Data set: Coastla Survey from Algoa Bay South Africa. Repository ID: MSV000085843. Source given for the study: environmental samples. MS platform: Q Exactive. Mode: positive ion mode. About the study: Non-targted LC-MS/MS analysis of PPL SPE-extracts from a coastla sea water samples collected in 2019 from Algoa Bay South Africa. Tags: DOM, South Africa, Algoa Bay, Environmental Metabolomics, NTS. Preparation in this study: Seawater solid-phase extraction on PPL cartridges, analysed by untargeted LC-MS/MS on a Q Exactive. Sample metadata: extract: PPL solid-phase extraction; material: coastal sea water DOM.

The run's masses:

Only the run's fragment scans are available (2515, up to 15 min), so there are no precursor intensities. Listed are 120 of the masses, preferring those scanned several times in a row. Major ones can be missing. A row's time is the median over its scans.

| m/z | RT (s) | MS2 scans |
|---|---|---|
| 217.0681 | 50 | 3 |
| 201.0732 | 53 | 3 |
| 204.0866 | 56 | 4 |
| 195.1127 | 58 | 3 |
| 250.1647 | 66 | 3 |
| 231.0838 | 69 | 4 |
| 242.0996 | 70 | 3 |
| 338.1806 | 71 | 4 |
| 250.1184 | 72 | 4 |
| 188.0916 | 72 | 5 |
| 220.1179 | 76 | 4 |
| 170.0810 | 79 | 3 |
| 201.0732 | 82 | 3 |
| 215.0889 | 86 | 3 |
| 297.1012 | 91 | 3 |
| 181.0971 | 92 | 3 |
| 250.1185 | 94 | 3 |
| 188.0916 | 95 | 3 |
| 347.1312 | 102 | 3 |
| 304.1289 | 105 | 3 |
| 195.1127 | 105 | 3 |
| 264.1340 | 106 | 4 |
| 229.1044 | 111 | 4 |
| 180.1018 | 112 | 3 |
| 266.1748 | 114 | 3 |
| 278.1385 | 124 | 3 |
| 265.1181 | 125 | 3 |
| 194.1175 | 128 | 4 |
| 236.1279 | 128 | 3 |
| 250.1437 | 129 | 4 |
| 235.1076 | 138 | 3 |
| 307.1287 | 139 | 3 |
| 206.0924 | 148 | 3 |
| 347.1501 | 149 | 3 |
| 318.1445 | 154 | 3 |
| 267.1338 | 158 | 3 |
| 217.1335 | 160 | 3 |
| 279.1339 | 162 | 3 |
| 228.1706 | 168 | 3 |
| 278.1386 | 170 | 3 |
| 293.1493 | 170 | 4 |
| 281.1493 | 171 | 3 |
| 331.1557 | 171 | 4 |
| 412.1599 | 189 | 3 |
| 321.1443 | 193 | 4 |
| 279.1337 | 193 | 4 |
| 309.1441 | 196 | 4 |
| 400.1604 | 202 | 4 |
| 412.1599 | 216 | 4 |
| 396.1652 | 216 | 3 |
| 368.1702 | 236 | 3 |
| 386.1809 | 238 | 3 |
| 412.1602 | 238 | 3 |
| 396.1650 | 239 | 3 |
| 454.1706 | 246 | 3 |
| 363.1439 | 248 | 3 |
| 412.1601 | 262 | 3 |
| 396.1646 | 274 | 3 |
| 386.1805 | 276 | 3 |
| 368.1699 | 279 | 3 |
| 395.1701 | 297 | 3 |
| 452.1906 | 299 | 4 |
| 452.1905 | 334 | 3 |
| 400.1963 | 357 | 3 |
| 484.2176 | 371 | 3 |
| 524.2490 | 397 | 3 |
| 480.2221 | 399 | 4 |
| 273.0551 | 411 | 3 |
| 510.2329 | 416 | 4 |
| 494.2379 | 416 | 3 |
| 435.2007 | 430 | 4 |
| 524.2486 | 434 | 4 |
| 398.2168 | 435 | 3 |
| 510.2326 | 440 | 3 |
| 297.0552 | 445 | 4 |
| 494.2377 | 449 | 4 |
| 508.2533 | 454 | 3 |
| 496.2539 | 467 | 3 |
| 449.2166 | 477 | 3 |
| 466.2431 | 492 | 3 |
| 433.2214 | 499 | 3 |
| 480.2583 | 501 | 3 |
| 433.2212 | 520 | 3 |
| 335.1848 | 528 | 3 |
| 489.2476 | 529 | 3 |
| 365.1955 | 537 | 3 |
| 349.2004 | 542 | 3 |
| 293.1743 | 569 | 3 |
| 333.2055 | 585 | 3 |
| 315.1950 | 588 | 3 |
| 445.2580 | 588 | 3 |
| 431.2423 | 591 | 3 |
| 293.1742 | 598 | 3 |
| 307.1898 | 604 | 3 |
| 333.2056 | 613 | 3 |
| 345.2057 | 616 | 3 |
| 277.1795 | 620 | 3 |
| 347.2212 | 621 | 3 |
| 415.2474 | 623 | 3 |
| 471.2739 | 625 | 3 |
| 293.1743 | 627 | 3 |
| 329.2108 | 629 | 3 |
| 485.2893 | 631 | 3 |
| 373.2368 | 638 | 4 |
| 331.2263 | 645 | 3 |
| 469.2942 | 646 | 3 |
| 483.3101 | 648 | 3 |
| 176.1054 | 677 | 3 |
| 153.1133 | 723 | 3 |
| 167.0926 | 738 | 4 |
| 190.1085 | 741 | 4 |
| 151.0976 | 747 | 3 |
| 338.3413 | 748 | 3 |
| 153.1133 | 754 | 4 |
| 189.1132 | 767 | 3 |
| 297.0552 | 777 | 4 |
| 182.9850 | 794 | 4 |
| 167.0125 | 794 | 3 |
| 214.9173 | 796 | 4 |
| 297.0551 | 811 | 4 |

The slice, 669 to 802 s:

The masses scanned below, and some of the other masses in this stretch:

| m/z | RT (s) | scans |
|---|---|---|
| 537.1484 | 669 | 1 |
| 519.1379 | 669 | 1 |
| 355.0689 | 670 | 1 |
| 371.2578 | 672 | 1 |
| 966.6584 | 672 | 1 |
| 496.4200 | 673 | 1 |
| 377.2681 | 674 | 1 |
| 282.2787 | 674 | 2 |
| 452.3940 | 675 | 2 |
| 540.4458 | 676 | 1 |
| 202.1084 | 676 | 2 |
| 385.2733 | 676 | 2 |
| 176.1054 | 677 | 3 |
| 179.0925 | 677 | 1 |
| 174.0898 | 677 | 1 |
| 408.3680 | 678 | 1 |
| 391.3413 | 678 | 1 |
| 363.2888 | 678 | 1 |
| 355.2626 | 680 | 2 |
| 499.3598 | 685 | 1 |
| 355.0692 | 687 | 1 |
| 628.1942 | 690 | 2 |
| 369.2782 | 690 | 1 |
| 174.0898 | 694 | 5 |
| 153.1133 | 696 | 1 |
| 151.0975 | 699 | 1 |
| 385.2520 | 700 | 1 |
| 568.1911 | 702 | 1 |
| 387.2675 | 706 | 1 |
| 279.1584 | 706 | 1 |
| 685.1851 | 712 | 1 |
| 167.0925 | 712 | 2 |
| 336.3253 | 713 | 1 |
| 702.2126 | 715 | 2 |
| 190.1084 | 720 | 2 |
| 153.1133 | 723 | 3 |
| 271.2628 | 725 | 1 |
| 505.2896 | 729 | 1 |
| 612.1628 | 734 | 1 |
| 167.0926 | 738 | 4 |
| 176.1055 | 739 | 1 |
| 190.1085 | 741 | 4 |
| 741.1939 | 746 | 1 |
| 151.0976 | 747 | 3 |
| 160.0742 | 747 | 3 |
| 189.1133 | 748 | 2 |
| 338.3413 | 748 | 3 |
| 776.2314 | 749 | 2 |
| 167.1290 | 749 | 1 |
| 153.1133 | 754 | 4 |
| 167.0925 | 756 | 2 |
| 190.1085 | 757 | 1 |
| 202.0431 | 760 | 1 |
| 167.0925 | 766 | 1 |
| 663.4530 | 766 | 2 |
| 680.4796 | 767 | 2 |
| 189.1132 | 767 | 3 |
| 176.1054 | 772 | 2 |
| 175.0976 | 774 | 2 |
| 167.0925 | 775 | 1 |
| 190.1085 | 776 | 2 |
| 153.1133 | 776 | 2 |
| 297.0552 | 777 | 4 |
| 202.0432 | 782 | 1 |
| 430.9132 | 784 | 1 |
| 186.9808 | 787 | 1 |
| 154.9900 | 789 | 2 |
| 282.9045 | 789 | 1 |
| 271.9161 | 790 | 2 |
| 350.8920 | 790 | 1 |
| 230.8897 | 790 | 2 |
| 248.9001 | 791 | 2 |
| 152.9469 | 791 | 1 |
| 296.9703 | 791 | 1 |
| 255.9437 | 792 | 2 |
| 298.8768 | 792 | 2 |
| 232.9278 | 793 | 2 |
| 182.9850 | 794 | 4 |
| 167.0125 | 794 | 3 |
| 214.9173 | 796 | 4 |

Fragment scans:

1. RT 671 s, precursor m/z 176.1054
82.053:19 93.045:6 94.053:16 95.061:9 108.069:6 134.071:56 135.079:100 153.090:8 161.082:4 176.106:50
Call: By mass alone: 134.071 C7H8N3+.

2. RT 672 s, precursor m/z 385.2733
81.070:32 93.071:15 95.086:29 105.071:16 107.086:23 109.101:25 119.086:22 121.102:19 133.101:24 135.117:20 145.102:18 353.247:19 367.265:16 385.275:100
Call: Ion formula C25H37O3+; adduct and structure open. (p = 1.00).
Peak formulas, by exact mass:
81.070 C6H9+
93.071 C7H9+
95.086 C7H11+
105.071 C8H9+
107.086 C8H11+
109.101 C8H13+
119.086 C9H11+
135.117 C10H15+
353.247 C24H33O2+ (loss of CH4O)
367.265 C25H35O2+ (loss of H2O)
385.275 C25H37O3+ precursor

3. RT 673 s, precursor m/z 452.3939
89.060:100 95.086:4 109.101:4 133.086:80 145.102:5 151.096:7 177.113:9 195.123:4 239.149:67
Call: Likely CCCCCCCCCCCCCCOCCOCCOCCOCCOCCO or a close isomer (C24H50O6, [M+NH4]+). (p = 0.73). Likely class: Organooxygen compounds.
Peak formulas, by exact mass:
95.086 C7H11+
109.101 C8H13+
151.096 C6H15O4+
195.123 C8H19O5+
239.149 C10H23O6+

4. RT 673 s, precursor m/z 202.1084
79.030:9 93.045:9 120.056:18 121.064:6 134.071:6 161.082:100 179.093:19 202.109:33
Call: Ion formula C10H12N5+; adduct and structure open. (p = 0.99).
Peak formulas, by exact mass:
79.030 C4H3N2+
93.045 C5H5N2+
120.056 C6H6N3+ (loss of C4H6N2)
134.071 C7H8N3+ (loss of C3H4N2)
161.082 C8H9N4+ (loss of C2H3N)
202.109 C10H12N5+ precursor

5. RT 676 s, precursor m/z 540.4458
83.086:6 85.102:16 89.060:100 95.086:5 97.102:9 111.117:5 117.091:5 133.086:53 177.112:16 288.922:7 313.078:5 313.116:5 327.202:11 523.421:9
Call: Ion C28H62NO8+, likely [M+NH4]+ of C28H58O8; structure open. (p = 0.95). Likely class: Organooxygen compounds.
Structure candidates for C28H58O8 [M+NH4]+, most likely first:
CCCCCCCCCCCCCCOCCOCCOCCOCCOCCOCCOCCO: 52%
not listed: 48%
Peak formulas, by exact mass:
83.086 C6H11+
85.102 C6H13+
95.086 C7H11+
97.102 C7H13+
111.117 C8H15+
117.091 C6H13O2+
327.202 C14H31O8+
523.421 C28H59O8+ (loss of NH3)

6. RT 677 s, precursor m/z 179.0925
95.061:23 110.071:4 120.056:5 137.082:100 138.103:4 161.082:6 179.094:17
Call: Ion formula C8H11N4O+; adduct and structure open. (p = 1.00).
Peak formulas, by exact mass:
95.061 C5H7N2+ (loss of C3H4N2O)
110.071 C5H8N3+ (loss of C3H3NO)
120.056 C6H6N3+ (loss of C2H5NO)
137.082 C6H9N4+ (loss of C2H2O)
161.082 C8H9N4+ (loss of H2O)
179.094 C8H11N4O+ precursor

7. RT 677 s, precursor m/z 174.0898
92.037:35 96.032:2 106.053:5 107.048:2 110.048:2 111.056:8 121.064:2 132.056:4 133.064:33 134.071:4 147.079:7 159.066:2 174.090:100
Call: Mass differences fit HCN to 147.079. By mass alone: 134.071 C7H8N3+, 132.056 C7H6N3+.

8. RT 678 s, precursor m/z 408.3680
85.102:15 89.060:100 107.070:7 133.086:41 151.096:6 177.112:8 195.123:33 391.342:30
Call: [M+NH4]+ of C22H46O5; a weak lead is 2-[2-[2-(2-tetradecoxyethoxy)ethoxy]ethoxy]ethanol, CCCCCCCCCCCCCCOCCOCCOCCOCCO or something close to it. (p = 0.69). Likely class: Organooxygen compounds.
Peak formulas, by exact mass:
85.102 C6H13+
107.070 C4H11O3+
151.096 C6H15O4+
195.123 C8H19O5+
391.342 C22H47O5+ (loss of NH3)

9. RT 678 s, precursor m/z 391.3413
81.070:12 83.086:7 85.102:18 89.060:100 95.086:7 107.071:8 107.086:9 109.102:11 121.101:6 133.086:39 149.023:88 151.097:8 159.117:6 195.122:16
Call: Comes out with scan 8, and the two masses fit one molecule, C22H46O5, as [M+NH4]+ there and [M+H]+ here. That would make the ion C22H47O5+.
Structure candidates for C22H46O5 [M+H]+, most likely first:
2-[2-[2-(2-tetradecoxyethoxy)ethoxy]ethoxy]ethanol, CCCCCCCCCCCCCCOCCOCCOCCOCCO: 27%
not listed: 73%
Peak formulas, by exact mass:
81.070 C6H9+
83.086 C6H11+
85.102 C6H13+
95.086 C7H11+
107.071 C4H11O3+
107.086 C8H11+
109.102 C8H13+
151.097 C6H15O4+
195.122 C8H19O5+

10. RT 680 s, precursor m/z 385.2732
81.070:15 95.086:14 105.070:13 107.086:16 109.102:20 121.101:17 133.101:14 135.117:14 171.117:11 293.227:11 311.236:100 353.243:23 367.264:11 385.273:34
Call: Ion formula C25H37O3+; adduct and structure open. (p = 1.00).
Peak formulas, by exact mass:
81.070 C6H9+
95.086 C7H11+
105.070 C8H9+
107.086 C8H11+
109.102 C8H13+
135.117 C10H15+
171.117 C13H15+
293.227 C22H29+ (loss of C3H8O3)
367.264 C25H35O2+ (loss of H2O)
385.273 C25H37O3+ precursor

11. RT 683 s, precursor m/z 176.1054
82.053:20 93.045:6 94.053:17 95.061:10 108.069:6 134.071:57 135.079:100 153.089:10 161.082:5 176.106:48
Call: By mass alone: 134.071 C7H8N3+.

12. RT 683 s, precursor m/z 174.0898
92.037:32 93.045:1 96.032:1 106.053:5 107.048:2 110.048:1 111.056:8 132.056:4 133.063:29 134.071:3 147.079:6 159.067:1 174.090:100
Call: Mass differences fit HCN to 147.079. By mass alone: 134.071 C7H8N3+, 132.056 C7H6N3+.

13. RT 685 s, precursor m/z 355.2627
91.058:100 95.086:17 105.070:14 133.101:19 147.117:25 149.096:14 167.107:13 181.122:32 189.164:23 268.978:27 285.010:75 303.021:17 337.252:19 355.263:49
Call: Best ion formula, uncertain: C24H35O2+.

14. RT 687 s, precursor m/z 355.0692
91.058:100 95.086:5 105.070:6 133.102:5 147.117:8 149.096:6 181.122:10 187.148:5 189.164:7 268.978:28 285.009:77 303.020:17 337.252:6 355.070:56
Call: By mass alone: 147.117 C11H15+, 105.070 C8H9+, 95.086 C7H11+.

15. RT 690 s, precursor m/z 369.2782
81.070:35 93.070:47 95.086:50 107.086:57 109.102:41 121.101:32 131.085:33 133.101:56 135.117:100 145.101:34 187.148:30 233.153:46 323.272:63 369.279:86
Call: Ion formula C25H37O2+; adduct and structure open. (p = 1.00). Likely class: Prenol lipids.
Peak formulas, by exact mass:
81.070 C6H9+
93.070 C7H9+
95.086 C7H11+
107.086 C8H11+
109.102 C8H13+
131.085 C10H11+
135.117 C10H15+
187.148 C14H19+
233.153 C15H21O2+
369.279 C25H37O2+ precursor

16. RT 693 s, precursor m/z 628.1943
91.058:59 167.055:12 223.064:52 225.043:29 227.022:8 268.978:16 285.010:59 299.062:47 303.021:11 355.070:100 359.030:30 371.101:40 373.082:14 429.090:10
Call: Reads as siloxane background ion. (p = 0.95)

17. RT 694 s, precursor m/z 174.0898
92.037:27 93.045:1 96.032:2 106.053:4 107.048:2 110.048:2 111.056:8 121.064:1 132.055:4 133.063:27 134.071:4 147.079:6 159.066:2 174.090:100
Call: Mass differences fit HCN to 147.079. By mass alone: 134.071 C7H8N3+, 132.055 C7H6N3+.

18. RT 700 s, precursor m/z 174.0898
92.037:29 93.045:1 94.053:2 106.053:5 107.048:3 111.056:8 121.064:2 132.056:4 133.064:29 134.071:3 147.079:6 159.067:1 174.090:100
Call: Mass differences fit HCN to 147.079. By mass alone: 134.071 C7H8N3+, 132.056 C7H6N3+.

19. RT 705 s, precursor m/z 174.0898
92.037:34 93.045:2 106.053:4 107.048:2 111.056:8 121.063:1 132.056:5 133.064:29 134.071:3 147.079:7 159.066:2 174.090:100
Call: Mass differences fit HCN to 147.079. By mass alone: 134.071 C7H8N3+, 132.056 C7H6N3+.

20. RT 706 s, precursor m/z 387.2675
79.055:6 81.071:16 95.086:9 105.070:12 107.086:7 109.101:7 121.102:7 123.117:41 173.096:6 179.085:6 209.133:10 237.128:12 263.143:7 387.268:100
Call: The ion is best explained as C28H35O+.
Peak formulas, by exact mass:
79.055 C6H7+
81.071 C6H9+
95.086 C7H11+
105.070 C8H9+
107.086 C8H11+
109.101 C8H13+
123.117 C9H15+
179.085 C14H11+
209.133 C16H17+
237.128 C17H17O+
387.268 C28H35O+ precursor

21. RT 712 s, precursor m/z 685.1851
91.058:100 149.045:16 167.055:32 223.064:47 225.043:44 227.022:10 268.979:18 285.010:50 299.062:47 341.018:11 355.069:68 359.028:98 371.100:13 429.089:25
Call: Reads as siloxane background ion. (p = 0.95)

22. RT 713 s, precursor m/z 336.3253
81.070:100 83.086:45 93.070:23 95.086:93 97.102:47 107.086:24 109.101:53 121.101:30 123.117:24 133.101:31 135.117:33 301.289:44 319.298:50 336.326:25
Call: Ion formula C22H42NO+; adduct and structure open. (p = 0.99).
Peak formulas, by exact mass:
81.070 C6H9+
83.086 C6H11+
93.070 C7H9+
95.086 C7H11+
97.102 C7H13+
107.086 C8H11+
109.101 C8H13+
123.117 C9H15+
135.117 C10H15+
301.289 C22H37+ (loss of H2O + NH3)
336.326 C22H42NO+ precursor

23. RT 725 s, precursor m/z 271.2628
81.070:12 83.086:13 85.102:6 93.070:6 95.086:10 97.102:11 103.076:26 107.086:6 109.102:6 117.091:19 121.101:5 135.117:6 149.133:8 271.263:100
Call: Ion C17H35O2+, likely [M+H]+ of C17H34O2; structure open. (p = 0.98).
Peak formulas, by exact mass:
81.070 C6H9+
83.086 C6H11+
85.102 C6H13+
93.070 C7H9+
95.086 C7H11+
97.102 C7H13+
103.076 C5H11O2+
107.086 C8H11+
109.102 C8H13+
117.091 C6H13O2+
135.117 C10H15+
149.133 C11H17+
271.263 C17H35O2+ precursor

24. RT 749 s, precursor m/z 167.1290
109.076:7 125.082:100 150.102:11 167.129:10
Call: Ion C8H15N4+, likely [M+H]+ of C8H14N4; structure open. (p = 0.89).
Peak formulas, by exact mass:
109.076 C6H9N2+ (loss of C2H6N2)
125.082 C5H9N4+ (loss of C3H6)
150.102 C8H12N3+ (loss of NH3)
167.129 C8H15N4+ precursor

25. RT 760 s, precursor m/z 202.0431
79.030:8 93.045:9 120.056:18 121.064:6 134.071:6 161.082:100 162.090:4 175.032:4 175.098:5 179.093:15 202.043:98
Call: Ion formula C10H8N3S+; adduct and structure open.

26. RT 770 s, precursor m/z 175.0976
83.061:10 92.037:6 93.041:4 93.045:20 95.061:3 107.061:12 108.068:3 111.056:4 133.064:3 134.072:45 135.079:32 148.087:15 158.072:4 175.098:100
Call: Ion formula C9H11N4+; adduct and structure open. (p = 0.97).
Peak formulas, by exact mass:
83.061 C4H7N2+ (loss of C5H4N2)
92.037 C5H4N2+•
93.045 C5H5N2+ (loss of C4H6N2)
95.061 C5H7N2+ (loss of C4H4N2)
107.061 C6H7N2+ (loss of C3H4N2)
134.072 C7H8N3+ (loss of C2H3N)
148.087 C8H10N3+ (loss of HCN)
158.072 C9H8N3+ (loss of NH3)
175.098 C9H11N4+ precursor

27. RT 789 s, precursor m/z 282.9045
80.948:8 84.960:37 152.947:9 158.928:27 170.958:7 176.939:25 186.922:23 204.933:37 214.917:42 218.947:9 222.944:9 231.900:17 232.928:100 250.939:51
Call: Reads as inorganic or metal-containing ion. (p = 0.80)

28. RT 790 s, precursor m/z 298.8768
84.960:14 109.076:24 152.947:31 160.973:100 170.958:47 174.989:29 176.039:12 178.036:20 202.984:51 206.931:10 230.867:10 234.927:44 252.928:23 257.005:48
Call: Reads as inorganic or metal-containing ion. A better scan would help confirm this. (p = 0.78)

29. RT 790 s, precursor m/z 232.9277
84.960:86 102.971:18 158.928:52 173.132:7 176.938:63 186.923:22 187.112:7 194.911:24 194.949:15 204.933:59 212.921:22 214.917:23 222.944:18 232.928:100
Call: Reads as inorganic or metal-containing ion. (p = 0.80)

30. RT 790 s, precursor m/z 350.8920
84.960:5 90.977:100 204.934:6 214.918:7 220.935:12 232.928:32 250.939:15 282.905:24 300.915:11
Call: Reads as inorganic or metal-containing ion. (p = 0.80)

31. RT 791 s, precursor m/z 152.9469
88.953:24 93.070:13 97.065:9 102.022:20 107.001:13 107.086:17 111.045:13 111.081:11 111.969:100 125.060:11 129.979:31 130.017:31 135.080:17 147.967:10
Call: No annotation.

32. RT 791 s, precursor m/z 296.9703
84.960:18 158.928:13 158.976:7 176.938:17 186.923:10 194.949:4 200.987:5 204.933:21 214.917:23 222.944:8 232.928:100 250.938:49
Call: Reads as inorganic or metal-containing ion. (p = 0.80)

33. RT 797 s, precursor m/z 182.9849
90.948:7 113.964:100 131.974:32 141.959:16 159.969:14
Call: Reads as inorganic or metal-containing ion. (p = 0.80)

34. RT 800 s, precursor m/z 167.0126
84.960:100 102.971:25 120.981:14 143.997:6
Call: Reads as inorganic or metal-containing ion. (p = 0.80)

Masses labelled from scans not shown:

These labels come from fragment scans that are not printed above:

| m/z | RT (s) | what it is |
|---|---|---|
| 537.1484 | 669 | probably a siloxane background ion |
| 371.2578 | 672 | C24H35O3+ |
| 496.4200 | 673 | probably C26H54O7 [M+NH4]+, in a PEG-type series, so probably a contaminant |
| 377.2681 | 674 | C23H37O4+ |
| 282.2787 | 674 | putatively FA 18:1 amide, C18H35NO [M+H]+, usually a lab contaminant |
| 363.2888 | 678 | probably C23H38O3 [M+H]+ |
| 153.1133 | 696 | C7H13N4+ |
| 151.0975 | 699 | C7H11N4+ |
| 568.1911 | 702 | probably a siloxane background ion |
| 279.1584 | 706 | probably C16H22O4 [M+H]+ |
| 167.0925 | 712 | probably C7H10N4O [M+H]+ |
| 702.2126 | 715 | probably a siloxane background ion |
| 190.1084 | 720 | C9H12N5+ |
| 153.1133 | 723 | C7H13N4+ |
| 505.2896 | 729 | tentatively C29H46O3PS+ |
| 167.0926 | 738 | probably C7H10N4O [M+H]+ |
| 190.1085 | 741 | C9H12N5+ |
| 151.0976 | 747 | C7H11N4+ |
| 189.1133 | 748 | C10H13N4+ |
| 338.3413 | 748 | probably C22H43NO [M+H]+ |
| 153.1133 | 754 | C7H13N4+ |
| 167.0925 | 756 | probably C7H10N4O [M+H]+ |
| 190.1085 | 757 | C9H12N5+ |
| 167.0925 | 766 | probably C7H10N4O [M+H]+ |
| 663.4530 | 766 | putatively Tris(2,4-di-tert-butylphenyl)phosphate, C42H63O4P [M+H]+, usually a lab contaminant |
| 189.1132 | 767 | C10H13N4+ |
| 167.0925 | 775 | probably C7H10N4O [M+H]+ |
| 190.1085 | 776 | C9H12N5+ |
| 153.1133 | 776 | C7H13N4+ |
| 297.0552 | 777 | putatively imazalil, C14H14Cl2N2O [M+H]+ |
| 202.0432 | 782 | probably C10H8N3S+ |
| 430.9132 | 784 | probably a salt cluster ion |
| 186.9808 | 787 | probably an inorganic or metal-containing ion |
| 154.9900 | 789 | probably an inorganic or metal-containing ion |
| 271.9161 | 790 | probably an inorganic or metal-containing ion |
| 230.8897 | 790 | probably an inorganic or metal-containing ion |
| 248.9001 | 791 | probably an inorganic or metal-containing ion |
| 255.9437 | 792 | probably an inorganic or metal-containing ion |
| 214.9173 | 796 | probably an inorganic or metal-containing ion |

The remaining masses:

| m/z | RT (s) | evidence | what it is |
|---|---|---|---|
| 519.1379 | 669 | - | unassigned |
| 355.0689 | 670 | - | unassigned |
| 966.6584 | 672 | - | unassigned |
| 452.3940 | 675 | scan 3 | likely CCCCCCCCCCCCCCOCCOCCOCCOCCOCCO or an isomer, C24H50O6 [M+NH4]+, usually a lab contaminant |
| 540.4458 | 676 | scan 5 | probably C28H58O8 [M+NH4]+, in a PEG-type series, so probably a contaminant |
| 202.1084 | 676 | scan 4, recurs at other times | C10H12N5+ (perhaps background, or a peak's tail) |
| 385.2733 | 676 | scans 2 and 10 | C25H37O3+ |
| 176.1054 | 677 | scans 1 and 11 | unassigned |
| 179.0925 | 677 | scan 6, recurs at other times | C8H11N4O+ (perhaps background, or a peak's tail) |
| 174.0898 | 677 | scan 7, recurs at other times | unassigned (perhaps background, or a peak's tail) |
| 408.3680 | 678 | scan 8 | tentatively 2-[2-[2-(2-tetradecoxyethoxy)ethoxy]ethoxy]ethanol or an isomer, C22H46O5 [M+NH4]+, usually a lab contaminant |
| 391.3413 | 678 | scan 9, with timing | probably [M+H]+ of the molecule that gives 408.3680 (C22H46O5), usually a lab contaminant |
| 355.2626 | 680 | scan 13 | tentatively C24H35O2+ |
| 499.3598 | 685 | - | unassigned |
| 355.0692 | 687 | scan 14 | unassigned |
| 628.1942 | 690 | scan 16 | probably a siloxane background ion |
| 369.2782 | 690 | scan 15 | C25H37O2+ |
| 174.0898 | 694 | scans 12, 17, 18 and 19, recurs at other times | unassigned (perhaps background, or a peak's tail) |
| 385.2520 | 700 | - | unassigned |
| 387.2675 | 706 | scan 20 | C28H35O+ |
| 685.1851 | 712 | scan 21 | probably a siloxane background ion |
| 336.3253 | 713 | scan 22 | C22H42NO+ |
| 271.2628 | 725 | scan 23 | probably C17H34O2 [M+H]+ |
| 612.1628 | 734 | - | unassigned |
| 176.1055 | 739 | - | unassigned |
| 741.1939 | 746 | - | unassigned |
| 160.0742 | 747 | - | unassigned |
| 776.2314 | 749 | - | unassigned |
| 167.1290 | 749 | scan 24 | probably C8H14N4 [M+H]+ |
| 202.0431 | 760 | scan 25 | probably C10H8N3S+ |
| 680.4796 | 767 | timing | probably [M+NH4]+ of the molecule that gives 663.4530 (putatively Tris(2,4-di-tert-butylphenyl)phosphate), usually a lab contaminant |
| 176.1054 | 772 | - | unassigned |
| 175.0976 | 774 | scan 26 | C9H11N4+ |
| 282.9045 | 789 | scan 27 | probably an inorganic or metal-containing ion |
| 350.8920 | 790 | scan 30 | probably an inorganic or metal-containing ion |
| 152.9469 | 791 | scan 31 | unassigned |
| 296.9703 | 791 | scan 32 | probably an inorganic or metal-containing ion |
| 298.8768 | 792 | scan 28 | probably an inorganic or metal-containing ion |
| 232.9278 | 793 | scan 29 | probably an inorganic or metal-containing ion |
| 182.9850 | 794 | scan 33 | probably an inorganic or metal-containing ion |
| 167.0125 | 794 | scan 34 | probably an inorganic or metal-containing ion |

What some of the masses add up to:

- At 678 s, 2 masses probably come from one molecule, tentatively 2-[2-[2-(2-tetradecoxyethoxy)ethoxy]ethoxy]ethanol or an isomer (C22H46O5), usually a lab contaminant: 408.3680 [M+NH4]+ and 391.3413 [M+H]+.
- At 766 s, 2 masses probably come from one molecule, putatively Tris(2,4-di-tert-butylphenyl)phosphate (C42H63O4P), usually a lab contaminant: 663.4530 [M+H]+ and 680.4796 [M+NH4]+.